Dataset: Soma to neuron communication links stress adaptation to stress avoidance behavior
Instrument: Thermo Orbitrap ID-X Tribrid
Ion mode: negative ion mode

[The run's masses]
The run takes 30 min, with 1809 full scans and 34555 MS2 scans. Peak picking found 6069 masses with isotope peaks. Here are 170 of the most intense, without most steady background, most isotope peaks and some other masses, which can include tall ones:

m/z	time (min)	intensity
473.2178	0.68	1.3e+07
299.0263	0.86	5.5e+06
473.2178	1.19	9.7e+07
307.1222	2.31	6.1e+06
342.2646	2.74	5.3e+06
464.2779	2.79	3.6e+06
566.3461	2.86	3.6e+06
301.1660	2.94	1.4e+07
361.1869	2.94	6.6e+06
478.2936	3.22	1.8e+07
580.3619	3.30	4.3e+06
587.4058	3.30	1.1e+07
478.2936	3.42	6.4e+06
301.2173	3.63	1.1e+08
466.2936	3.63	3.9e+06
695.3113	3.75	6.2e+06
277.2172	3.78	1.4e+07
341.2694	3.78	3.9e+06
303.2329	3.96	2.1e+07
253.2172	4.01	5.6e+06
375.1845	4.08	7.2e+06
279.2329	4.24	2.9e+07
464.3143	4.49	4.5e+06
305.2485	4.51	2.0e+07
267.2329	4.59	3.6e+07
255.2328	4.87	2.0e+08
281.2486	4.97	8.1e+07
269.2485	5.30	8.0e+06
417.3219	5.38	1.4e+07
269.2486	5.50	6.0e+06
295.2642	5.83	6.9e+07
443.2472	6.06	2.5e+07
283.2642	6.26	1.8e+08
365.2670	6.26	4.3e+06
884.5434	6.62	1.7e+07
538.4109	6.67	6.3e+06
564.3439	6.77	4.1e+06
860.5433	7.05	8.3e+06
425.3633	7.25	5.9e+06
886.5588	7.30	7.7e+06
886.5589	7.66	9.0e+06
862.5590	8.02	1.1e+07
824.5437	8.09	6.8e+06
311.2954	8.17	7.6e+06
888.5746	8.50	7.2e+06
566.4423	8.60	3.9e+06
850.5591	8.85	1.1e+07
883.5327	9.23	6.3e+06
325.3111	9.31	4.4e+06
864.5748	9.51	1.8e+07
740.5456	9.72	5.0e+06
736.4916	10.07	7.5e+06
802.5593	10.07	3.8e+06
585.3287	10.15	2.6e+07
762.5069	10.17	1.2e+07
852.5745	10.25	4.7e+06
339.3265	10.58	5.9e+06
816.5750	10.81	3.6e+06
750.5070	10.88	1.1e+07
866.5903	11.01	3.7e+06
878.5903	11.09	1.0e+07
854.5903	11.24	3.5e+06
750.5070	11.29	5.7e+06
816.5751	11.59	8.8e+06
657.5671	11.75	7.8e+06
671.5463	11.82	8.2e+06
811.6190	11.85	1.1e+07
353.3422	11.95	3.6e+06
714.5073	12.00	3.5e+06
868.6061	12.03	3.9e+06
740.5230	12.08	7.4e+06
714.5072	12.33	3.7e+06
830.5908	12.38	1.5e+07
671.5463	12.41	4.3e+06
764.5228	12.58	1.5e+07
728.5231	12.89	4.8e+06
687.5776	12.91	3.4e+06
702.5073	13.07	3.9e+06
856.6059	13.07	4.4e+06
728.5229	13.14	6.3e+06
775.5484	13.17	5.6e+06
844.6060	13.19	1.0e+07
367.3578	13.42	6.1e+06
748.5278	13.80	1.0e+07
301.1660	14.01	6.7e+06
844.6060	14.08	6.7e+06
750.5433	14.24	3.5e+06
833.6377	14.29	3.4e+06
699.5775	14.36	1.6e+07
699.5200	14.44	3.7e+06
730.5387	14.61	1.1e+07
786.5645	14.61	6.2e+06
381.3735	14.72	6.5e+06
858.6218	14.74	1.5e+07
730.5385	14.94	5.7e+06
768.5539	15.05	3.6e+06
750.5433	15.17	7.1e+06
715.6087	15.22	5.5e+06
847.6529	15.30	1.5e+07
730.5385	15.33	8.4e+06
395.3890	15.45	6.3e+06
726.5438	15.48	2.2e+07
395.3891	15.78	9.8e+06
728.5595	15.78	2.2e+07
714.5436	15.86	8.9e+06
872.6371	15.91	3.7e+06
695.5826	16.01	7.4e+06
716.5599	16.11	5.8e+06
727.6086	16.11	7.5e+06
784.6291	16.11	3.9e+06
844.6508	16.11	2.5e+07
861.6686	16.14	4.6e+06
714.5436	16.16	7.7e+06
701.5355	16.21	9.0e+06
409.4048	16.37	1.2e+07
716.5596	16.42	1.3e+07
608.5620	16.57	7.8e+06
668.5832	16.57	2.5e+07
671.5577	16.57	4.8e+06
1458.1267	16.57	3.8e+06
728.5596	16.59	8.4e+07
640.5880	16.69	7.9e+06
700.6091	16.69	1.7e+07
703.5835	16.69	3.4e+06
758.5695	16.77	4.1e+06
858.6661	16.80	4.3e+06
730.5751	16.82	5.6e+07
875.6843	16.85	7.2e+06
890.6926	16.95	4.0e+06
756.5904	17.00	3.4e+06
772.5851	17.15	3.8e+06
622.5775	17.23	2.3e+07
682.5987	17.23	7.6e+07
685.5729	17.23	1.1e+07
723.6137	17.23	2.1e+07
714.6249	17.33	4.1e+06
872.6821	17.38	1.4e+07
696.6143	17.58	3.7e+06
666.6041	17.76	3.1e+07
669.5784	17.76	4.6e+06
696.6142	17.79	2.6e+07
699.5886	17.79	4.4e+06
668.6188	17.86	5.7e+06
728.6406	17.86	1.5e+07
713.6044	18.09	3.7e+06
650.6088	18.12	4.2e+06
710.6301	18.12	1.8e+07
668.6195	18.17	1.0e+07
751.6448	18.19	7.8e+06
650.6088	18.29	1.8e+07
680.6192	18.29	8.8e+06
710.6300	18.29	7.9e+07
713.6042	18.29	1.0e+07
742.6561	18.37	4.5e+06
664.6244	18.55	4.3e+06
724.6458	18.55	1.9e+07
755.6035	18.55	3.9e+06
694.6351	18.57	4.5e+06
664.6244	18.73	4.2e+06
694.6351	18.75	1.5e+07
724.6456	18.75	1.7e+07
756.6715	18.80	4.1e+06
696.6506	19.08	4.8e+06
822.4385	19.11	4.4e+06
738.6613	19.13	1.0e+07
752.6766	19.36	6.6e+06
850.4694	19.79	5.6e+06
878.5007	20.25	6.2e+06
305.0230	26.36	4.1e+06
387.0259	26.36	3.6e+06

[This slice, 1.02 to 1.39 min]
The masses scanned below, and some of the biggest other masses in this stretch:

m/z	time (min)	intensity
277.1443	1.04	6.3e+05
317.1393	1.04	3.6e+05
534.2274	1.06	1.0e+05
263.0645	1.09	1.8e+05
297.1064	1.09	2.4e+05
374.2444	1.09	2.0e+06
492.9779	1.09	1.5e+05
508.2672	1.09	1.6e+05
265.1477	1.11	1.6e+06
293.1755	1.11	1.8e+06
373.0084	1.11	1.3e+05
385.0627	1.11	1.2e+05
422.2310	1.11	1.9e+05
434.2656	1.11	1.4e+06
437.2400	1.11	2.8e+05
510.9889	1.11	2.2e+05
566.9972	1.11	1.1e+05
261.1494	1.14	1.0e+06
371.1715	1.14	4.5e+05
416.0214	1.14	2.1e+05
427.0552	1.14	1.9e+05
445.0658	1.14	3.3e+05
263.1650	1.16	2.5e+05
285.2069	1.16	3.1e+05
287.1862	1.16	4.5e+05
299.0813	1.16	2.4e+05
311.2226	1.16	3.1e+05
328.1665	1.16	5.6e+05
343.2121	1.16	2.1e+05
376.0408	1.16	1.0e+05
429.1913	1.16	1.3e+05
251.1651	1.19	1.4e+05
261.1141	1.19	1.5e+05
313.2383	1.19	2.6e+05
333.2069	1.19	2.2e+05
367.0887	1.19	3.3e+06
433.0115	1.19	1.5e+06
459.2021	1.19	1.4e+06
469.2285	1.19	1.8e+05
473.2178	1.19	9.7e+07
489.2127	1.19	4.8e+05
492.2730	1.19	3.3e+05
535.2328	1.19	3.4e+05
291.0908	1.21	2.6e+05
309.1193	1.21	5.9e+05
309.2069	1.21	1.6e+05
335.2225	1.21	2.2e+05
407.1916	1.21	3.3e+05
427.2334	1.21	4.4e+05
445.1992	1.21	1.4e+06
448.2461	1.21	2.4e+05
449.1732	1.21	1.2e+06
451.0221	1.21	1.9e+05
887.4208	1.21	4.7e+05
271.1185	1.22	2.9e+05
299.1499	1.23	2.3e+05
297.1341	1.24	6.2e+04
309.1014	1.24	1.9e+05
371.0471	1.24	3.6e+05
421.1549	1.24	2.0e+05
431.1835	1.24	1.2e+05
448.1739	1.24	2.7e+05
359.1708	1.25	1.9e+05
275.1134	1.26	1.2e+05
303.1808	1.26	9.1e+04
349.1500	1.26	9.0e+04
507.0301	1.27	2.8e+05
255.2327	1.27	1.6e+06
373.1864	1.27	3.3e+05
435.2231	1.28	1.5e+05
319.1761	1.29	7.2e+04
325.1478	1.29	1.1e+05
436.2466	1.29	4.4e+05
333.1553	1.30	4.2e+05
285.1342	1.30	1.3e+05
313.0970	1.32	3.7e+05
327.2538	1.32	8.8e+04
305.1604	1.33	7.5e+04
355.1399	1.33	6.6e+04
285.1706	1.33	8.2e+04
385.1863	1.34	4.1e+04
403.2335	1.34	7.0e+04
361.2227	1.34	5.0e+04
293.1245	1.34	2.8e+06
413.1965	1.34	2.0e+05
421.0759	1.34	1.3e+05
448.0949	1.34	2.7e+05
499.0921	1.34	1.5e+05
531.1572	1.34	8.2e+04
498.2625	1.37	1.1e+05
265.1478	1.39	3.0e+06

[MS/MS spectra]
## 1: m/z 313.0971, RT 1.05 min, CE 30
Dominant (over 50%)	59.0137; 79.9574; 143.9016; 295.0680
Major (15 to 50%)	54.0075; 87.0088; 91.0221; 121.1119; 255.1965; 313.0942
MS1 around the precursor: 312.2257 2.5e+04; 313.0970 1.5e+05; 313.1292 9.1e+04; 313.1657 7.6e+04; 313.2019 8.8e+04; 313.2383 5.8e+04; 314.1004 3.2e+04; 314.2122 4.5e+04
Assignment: No annotation. The spectrum may be mixed.

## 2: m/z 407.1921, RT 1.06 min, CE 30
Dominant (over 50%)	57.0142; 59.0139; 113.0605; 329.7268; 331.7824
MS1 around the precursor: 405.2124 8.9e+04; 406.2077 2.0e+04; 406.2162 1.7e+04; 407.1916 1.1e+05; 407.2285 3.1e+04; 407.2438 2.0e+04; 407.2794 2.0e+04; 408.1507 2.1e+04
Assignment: Best ion formula, uncertain: C18H31O10-. A better scan would help confirm this. Some main peaks are unassigned, so the spectrum may be mixed.

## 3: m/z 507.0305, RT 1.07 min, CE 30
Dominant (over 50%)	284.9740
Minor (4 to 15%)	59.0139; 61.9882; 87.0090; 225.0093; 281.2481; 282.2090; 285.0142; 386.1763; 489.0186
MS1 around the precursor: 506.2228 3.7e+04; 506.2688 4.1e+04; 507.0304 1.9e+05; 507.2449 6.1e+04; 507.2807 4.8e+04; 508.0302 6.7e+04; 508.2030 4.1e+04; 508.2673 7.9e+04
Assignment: The ion is best explained as C16H8FN8O11-.

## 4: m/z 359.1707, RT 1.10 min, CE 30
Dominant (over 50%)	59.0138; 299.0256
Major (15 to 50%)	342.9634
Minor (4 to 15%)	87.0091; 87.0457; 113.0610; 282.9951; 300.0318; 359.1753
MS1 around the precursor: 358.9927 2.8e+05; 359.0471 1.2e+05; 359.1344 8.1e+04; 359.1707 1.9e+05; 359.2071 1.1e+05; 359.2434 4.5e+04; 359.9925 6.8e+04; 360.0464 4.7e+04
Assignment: Composition C17H27O8-; not identified further. A better scan would help confirm this. The spectrum may be mixed.
Peaks: 59.0138 = C2H3O2-; 87.0091 = C3H3O3-; 87.0457 = C4H7O2-; 113.0610 = C6H9O2-; 359.1753 = C17H27O8- precursor

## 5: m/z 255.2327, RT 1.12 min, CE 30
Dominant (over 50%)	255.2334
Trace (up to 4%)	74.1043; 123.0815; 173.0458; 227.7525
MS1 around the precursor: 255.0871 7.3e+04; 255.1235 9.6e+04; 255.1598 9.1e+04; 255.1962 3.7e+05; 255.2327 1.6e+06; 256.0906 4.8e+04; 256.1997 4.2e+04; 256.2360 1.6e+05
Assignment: Best ion formula, uncertain: C16H31O2-. A better scan would help confirm this.

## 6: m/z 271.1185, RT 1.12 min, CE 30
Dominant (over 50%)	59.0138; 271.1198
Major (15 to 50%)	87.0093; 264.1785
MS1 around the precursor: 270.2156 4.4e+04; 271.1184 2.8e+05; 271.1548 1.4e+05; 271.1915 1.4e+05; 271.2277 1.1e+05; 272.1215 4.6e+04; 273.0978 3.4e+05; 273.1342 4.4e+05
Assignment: Best ion formula, uncertain: C13H19O6-. The spectrum may be mixed.
Peaks: 59.0138 = C2H3O2-; 87.0093 = C3H3O3-; 271.1198 = C13H19O6- precursor

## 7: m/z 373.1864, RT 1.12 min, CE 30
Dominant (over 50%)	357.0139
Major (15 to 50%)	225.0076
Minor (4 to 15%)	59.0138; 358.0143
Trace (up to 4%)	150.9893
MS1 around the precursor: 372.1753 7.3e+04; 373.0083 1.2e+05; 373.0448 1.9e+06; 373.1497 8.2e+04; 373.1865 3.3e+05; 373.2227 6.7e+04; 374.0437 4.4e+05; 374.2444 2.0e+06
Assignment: Best ion formula, uncertain: C18H29O8-. Another ion of the same compound would help confirm this. Some main peaks are unassigned, so the spectrum may be mixed. The spectrum may be mixed.

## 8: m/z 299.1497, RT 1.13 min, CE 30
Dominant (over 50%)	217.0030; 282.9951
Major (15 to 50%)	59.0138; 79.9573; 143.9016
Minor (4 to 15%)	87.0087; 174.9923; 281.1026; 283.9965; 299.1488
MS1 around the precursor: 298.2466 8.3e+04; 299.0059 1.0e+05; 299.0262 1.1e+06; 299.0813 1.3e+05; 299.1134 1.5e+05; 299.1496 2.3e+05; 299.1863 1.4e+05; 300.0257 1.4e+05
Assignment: Best ion formula, uncertain: C15H23O6-. Another ion of the same compound would help confirm this. The spectrum may be mixed.

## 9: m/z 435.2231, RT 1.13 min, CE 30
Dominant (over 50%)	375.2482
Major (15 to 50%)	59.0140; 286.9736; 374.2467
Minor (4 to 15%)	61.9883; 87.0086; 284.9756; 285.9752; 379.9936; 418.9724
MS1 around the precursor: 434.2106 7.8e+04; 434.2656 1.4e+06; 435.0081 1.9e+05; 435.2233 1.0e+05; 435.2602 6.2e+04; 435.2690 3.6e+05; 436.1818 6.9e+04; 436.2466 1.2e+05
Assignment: Best ion formula, uncertain: C20H35O10-. Another ion of the same compound would help confirm this. Some main peaks are unassigned, so the spectrum may be mixed. The spectrum may be mixed.

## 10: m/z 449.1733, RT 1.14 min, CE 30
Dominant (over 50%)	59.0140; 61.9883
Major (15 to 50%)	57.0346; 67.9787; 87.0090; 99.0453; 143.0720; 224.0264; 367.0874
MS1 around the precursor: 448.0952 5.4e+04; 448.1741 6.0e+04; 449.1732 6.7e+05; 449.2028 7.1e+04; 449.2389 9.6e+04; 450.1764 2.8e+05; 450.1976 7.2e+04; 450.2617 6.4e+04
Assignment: Best ion formula, uncertain: C24H30ClO6-. Another ion of the same compound would help confirm this.
Peaks: 57.0346 = C3H5O-; 59.0140 = C2H3O2-; 87.0090 = C3H3O3-; 99.0453 = C5H7O2-; 143.0720 = C7H11O3-

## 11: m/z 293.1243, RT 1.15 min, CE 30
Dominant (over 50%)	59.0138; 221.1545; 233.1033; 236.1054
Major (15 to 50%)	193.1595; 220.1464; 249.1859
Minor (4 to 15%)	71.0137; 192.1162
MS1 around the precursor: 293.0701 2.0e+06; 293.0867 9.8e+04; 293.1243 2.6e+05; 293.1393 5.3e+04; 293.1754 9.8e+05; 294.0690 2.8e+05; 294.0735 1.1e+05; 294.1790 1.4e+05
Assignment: Best ion formula, uncertain: C12H21O8-. Another ion of the same compound would help confirm this. The spectrum may be mixed.

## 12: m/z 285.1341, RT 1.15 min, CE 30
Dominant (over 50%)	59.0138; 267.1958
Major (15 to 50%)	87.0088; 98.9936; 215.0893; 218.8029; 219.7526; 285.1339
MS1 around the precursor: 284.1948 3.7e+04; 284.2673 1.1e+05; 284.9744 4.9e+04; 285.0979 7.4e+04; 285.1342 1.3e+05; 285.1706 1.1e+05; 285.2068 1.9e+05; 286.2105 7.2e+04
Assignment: Composition C14H21O6-; not identified further. A better scan would help confirm this. The spectrum may be mixed.

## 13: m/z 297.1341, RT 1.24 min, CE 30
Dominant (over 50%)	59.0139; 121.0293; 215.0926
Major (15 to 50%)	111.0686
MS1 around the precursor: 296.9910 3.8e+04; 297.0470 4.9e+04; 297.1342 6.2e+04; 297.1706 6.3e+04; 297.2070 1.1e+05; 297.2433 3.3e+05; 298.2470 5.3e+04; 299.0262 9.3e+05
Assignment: Composition C15H21O6-; not identified further.
Peaks: 59.0139 = C2H3O2-; 121.0293 = C7H5O2-; 215.0926 = C10H15O5- (loss of C5H6O)

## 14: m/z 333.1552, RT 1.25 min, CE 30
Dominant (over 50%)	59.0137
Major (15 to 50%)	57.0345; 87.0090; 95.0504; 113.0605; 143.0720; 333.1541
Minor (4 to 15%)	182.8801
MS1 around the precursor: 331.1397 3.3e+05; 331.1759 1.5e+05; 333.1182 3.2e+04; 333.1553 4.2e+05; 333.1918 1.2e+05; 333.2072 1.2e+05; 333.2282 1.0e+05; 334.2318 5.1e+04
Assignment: Composition C15H25O8-; not identified further.
Peaks: 57.0345 = C3H5O-; 59.0137 = C2H3O2-; 87.0090 = C3H3O3-; 95.0504 = C6H7O-; 113.0605 = C6H9O2-; 143.0720 = C7H11O3-; 333.1541 = C15H25O8- precursor

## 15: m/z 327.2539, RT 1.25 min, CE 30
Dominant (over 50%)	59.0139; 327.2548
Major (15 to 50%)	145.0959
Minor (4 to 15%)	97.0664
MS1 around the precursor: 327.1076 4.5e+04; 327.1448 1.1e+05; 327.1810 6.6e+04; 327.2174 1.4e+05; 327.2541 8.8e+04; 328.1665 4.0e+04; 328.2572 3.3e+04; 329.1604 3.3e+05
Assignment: Composition C19H35O4-; not identified further.
Peaks: 59.0139 = C2H3O2-; 97.0664 = C6H9O-; 327.2548 = C19H35O4- precursor

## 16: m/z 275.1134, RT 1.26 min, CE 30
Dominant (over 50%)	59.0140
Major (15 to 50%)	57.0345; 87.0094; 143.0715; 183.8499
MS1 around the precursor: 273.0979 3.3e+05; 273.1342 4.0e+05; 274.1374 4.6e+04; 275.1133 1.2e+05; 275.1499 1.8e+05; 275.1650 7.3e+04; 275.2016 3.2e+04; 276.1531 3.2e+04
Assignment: Composition C12H19O7-; not identified further.
Peaks: 57.0345 = C3H5O-; 59.0140 = C2H3O2-; 87.0094 = C3H3O3-; 143.0715 = C7H11O3-

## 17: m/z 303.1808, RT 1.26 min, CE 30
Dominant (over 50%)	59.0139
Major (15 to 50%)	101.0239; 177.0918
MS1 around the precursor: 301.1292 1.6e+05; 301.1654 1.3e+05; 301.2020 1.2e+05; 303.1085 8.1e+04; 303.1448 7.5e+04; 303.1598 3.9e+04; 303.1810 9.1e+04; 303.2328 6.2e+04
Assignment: Composition C15H27O6-; not identified further.
Peaks: 59.0139 = C2H3O2-; 101.0239 = C4H5O3-

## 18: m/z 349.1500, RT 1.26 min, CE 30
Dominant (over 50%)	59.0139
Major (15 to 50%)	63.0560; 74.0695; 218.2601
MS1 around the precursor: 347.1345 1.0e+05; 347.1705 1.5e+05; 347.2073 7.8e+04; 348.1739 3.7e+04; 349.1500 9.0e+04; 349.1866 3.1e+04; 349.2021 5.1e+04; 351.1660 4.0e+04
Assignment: Best ion formula, uncertain: C15H25O9-. Some main peaks are unassigned, so the spectrum may be mixed.

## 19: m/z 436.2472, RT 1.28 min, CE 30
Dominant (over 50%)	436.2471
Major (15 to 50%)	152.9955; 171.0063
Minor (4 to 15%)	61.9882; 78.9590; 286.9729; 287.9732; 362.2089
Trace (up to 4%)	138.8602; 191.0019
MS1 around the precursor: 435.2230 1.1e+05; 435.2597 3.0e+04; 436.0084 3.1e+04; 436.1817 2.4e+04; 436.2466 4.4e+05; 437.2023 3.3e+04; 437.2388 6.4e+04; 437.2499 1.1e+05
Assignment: Best ion formula, uncertain: C20H39NO7P-. Class: Glycerophospholipids.
Peaks: 78.9590 = O3P-; 152.9955 = C3H6O5P-; 171.0063 = C3H8O6P-; 436.2471 = C20H39NO7P- precursor

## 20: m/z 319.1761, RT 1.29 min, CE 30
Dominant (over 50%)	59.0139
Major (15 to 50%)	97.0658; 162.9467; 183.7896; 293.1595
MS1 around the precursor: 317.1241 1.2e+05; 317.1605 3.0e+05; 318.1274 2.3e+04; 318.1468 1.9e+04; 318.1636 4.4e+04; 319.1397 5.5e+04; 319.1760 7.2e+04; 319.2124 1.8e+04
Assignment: Composition C15H27O7-; not identified further.
Peaks: 59.0139 = C2H3O2-; 97.0658 = C6H9O-; 293.1595 = C13H25O7- (loss of C2H2)

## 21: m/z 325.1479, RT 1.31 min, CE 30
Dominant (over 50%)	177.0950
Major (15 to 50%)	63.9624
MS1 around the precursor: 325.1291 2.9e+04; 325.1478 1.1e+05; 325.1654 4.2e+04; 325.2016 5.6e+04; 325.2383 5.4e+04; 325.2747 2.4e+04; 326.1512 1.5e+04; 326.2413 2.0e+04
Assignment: Best ion formula, uncertain: C17H25O4S-. The spectrum may be mixed.
Peaks: 177.0950 = C8H17O2S-

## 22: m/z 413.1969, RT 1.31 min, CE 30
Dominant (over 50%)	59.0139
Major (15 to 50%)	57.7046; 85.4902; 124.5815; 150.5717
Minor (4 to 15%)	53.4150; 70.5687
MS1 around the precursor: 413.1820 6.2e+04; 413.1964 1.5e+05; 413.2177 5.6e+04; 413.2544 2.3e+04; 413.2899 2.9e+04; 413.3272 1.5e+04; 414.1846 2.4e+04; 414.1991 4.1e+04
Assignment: Best ion formula, uncertain: C24H29O6-. A better scan would help confirm this. The spectrum may be mixed.
Peaks: 59.0139 = C2H3O2-

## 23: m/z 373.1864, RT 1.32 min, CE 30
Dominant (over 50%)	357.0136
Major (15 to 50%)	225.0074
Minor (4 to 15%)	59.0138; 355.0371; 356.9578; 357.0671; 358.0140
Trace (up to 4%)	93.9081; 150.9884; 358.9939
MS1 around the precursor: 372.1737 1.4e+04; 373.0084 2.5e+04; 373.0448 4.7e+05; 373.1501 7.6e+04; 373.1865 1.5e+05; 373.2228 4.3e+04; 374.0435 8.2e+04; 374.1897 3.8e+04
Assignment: Composition C18H29O8-; not identified further. A better scan would help confirm this. Some main peaks are unassigned, so the spectrum may be mixed. The spectrum may be mixed.

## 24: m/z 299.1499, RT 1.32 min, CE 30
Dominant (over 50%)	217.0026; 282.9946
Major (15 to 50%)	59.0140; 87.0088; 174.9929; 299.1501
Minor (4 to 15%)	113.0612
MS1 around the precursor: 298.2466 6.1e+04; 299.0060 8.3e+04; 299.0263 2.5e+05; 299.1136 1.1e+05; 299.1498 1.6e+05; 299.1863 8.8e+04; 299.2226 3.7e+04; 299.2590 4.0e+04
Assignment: Composition C15H23O6-; not identified further. Another ion of the same compound would help confirm this. The spectrum may be mixed.

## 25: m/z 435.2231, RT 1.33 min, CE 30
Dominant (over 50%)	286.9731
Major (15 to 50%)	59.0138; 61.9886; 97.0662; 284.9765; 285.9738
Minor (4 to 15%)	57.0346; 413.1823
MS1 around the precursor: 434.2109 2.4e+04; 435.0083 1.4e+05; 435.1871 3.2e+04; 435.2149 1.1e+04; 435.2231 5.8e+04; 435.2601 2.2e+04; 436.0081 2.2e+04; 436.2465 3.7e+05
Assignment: Best ion formula, uncertain: C20H35O10-. A better scan would help confirm this. Some main peaks are unassigned, so the spectrum may be mixed. The spectrum may be mixed.

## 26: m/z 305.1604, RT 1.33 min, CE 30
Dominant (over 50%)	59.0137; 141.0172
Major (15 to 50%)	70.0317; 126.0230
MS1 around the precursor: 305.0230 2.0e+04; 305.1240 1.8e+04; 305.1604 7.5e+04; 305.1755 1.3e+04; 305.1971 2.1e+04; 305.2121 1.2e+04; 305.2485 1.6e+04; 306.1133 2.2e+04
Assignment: Best ion formula, uncertain: C14H25O7-. A better scan would help confirm this. The spectrum may be mixed.

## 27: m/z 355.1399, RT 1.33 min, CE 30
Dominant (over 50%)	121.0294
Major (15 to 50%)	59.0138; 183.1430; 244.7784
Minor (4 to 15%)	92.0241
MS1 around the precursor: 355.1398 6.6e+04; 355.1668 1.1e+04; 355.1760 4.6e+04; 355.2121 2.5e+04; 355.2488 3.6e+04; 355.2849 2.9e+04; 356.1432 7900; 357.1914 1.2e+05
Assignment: Best ion formula, uncertain: C17H23O8-. A better scan would help confirm this. The spectrum may be mixed.
Peaks: 59.0138 = C2H3O2-; 121.0294 = C7H5O2-

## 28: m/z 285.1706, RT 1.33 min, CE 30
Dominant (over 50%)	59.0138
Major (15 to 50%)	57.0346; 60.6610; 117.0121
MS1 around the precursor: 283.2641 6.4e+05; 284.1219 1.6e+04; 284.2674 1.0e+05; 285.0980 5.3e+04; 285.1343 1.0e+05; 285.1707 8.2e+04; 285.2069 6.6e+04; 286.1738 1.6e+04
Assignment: Best ion formula, uncertain: C15H25O5-. The spectrum may be mixed.
Peaks: 57.0346 = C3H5O-; 59.0138 = C2H3O2-

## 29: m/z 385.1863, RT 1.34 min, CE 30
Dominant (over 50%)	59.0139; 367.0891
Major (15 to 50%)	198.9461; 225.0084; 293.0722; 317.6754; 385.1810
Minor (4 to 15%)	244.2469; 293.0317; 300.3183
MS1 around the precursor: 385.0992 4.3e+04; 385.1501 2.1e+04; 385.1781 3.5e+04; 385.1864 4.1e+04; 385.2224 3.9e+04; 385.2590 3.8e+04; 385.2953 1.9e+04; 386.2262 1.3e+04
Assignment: Best ion formula, uncertain: C19H29O8-. Another ion of the same compound would help confirm this. Some main peaks are unassigned, so the spectrum may be mixed. The spectrum may be mixed.

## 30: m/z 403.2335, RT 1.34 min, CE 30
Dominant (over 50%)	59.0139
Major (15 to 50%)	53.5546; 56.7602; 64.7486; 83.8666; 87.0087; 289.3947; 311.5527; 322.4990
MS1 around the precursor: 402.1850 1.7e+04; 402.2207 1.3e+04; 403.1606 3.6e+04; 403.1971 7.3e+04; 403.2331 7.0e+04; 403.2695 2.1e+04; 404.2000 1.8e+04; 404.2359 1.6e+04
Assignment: Composition C20H35O8-; not identified further. Some main peaks are unassigned, so the spectrum may be mixed. The spectrum may be mixed.

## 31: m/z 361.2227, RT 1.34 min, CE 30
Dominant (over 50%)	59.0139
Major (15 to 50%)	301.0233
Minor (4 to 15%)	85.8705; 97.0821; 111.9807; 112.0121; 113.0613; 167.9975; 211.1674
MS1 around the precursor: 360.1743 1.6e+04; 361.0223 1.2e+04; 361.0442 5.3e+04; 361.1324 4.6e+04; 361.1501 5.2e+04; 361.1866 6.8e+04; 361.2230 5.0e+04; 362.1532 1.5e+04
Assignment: Composition C18H33O7-; not identified further. A better scan would help confirm this. The spectrum may be mixed.
Peaks: 59.0139 = C2H3O2-; 111.9807 = C4O4-•; 113.0613 = C6H9O2-

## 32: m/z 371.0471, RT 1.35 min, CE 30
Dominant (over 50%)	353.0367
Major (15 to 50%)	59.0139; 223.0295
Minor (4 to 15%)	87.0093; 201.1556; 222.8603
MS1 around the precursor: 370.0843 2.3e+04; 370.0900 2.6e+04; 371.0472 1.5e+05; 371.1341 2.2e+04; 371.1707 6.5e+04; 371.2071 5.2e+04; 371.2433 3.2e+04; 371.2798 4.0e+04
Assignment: Mass differences fit H2O to 353.0367. The spectrum may be mixed.

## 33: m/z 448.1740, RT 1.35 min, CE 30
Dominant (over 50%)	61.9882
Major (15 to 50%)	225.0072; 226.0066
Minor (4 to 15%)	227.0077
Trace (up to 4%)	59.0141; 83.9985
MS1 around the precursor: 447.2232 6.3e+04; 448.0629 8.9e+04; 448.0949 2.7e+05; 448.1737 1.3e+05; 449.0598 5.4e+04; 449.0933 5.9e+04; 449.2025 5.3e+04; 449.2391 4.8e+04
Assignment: Tentative formulas, best first: C19H31NO9P- 0.89. The spectrum may be mixed.

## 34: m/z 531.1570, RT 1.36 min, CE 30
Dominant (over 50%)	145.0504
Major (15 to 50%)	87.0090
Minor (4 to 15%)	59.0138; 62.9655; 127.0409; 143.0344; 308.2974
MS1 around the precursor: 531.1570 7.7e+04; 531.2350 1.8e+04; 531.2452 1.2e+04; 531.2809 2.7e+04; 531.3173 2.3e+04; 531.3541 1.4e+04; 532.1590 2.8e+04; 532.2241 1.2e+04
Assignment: No annotation. The spectrum may be mixed.

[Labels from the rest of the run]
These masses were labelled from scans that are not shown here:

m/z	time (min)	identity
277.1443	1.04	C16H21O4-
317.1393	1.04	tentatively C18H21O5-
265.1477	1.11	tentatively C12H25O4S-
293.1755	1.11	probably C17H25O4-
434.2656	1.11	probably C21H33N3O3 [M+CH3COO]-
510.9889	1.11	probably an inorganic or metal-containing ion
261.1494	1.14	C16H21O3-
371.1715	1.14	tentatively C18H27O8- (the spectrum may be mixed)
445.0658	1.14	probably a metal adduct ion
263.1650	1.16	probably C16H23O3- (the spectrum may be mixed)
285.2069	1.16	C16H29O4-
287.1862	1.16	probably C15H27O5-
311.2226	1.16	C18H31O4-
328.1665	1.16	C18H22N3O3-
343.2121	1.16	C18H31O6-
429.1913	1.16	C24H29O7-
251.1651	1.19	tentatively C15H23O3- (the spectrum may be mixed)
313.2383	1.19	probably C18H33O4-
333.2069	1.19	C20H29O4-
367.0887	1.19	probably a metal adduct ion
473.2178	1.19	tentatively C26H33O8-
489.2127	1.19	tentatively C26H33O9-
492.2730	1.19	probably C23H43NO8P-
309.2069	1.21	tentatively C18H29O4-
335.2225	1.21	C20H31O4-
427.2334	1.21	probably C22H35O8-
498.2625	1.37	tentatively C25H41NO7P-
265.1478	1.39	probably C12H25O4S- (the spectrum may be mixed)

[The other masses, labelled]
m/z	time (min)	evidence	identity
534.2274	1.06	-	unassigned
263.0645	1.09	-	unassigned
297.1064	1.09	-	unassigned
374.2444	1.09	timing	probably [M-H]- of the molecule that gives 434.2656 (C21H33N3O3)
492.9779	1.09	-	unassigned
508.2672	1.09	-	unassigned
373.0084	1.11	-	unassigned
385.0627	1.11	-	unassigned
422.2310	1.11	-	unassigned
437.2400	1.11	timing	probably [M+NO3]- of the molecule that gives 434.2656 (C21H33N3O3)
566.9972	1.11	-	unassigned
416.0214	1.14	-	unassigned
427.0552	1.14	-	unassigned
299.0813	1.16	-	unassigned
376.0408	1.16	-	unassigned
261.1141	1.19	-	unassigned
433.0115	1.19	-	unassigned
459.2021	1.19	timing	probably [M+HCOO]- of the molecule that gives 473.2178 (tentatively C24H30O6)
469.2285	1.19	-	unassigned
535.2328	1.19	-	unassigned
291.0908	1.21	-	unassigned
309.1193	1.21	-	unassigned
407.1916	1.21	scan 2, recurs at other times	tentatively C18H31O10- (the spectrum may be mixed) (perhaps background, or a peak's tail)
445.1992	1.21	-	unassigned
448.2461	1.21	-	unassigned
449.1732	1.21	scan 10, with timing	probably [M+Cl]- of the molecule that gives 473.2178 (tentatively C24H30O6)
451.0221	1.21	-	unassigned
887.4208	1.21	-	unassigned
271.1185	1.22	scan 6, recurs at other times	tentatively C13H19O6- (the spectrum may be mixed) (perhaps background, or a peak's tail)
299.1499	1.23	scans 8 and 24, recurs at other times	tentatively C15H23O6- (the spectrum may be mixed) (perhaps background, or a peak's tail)
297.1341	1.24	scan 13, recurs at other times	C15H21O6- (perhaps background, or a peak's tail)
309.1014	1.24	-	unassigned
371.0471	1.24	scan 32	unassigned
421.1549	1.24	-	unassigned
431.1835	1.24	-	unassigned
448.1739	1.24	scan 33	unassigned
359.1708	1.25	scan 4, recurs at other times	probably C17H27O8- (the spectrum may be mixed) (perhaps background, or a peak's tail)
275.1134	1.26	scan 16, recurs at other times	C12H19O7- (perhaps background, or a peak's tail)
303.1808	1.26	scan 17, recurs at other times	C15H27O6- (perhaps background, or a peak's tail)
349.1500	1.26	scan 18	tentatively C15H25O9- (the spectrum may be mixed)
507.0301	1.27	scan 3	C16H8FN8O11-
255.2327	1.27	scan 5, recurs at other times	tentatively C16H31O2- (perhaps background, or a peak's tail)
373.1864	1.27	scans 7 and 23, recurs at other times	tentatively C18H29O8- (the spectrum may be mixed) (perhaps background, or a peak's tail)
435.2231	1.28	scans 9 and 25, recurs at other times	tentatively C20H35O10- (the spectrum may be mixed) (perhaps background, or a peak's tail)
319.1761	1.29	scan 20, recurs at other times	C15H27O7- (perhaps background, or a peak's tail)
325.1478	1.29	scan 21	tentatively C17H25O4S- (the spectrum may be mixed)
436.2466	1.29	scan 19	tentatively C20H39NO7P-
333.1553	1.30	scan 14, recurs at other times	C15H25O8- (perhaps background, or a peak's tail)
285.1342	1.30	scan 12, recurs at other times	probably C14H21O6- (the spectrum may be mixed) (perhaps background, or a peak's tail)
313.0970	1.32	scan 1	unassigned
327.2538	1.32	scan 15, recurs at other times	C19H35O4- (perhaps background, or a peak's tail)
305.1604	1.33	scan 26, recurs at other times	tentatively C14H25O7- (the spectrum may be mixed) (perhaps background, or a peak's tail)
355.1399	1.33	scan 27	tentatively C17H23O8- (the spectrum may be mixed)
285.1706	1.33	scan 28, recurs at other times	tentatively C15H25O5- (the spectrum may be mixed) (perhaps background, or a peak's tail)
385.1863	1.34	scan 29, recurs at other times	tentatively C19H29O8- (the spectrum may be mixed) (perhaps background, or a peak's tail)
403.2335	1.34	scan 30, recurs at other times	probably C20H35O8- (the spectrum may be mixed) (perhaps background, or a peak's tail)
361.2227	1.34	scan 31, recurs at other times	probably C18H33O7- (the spectrum may be mixed) (perhaps background, or a peak's tail)
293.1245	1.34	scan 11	tentatively C12H21O8- (the spectrum may be mixed)
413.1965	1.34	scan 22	tentatively C24H29O6- (the spectrum may be mixed)
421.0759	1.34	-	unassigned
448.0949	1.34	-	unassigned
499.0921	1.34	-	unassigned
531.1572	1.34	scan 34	unassigned

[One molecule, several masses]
- At 1.11 min, 3 masses probably come from one molecule, C21H33N3O3: 434.2656 [M+CH3COO]-, 374.2444 [M-H]- and 437.2400 [M+NO3]-.
- At 1.19 min, 3 masses probably come from one molecule, C24H30O6: 473.2178 [M+CH3COO]-, 459.2021 [M+HCOO]- and 449.1732 [M+Cl]-.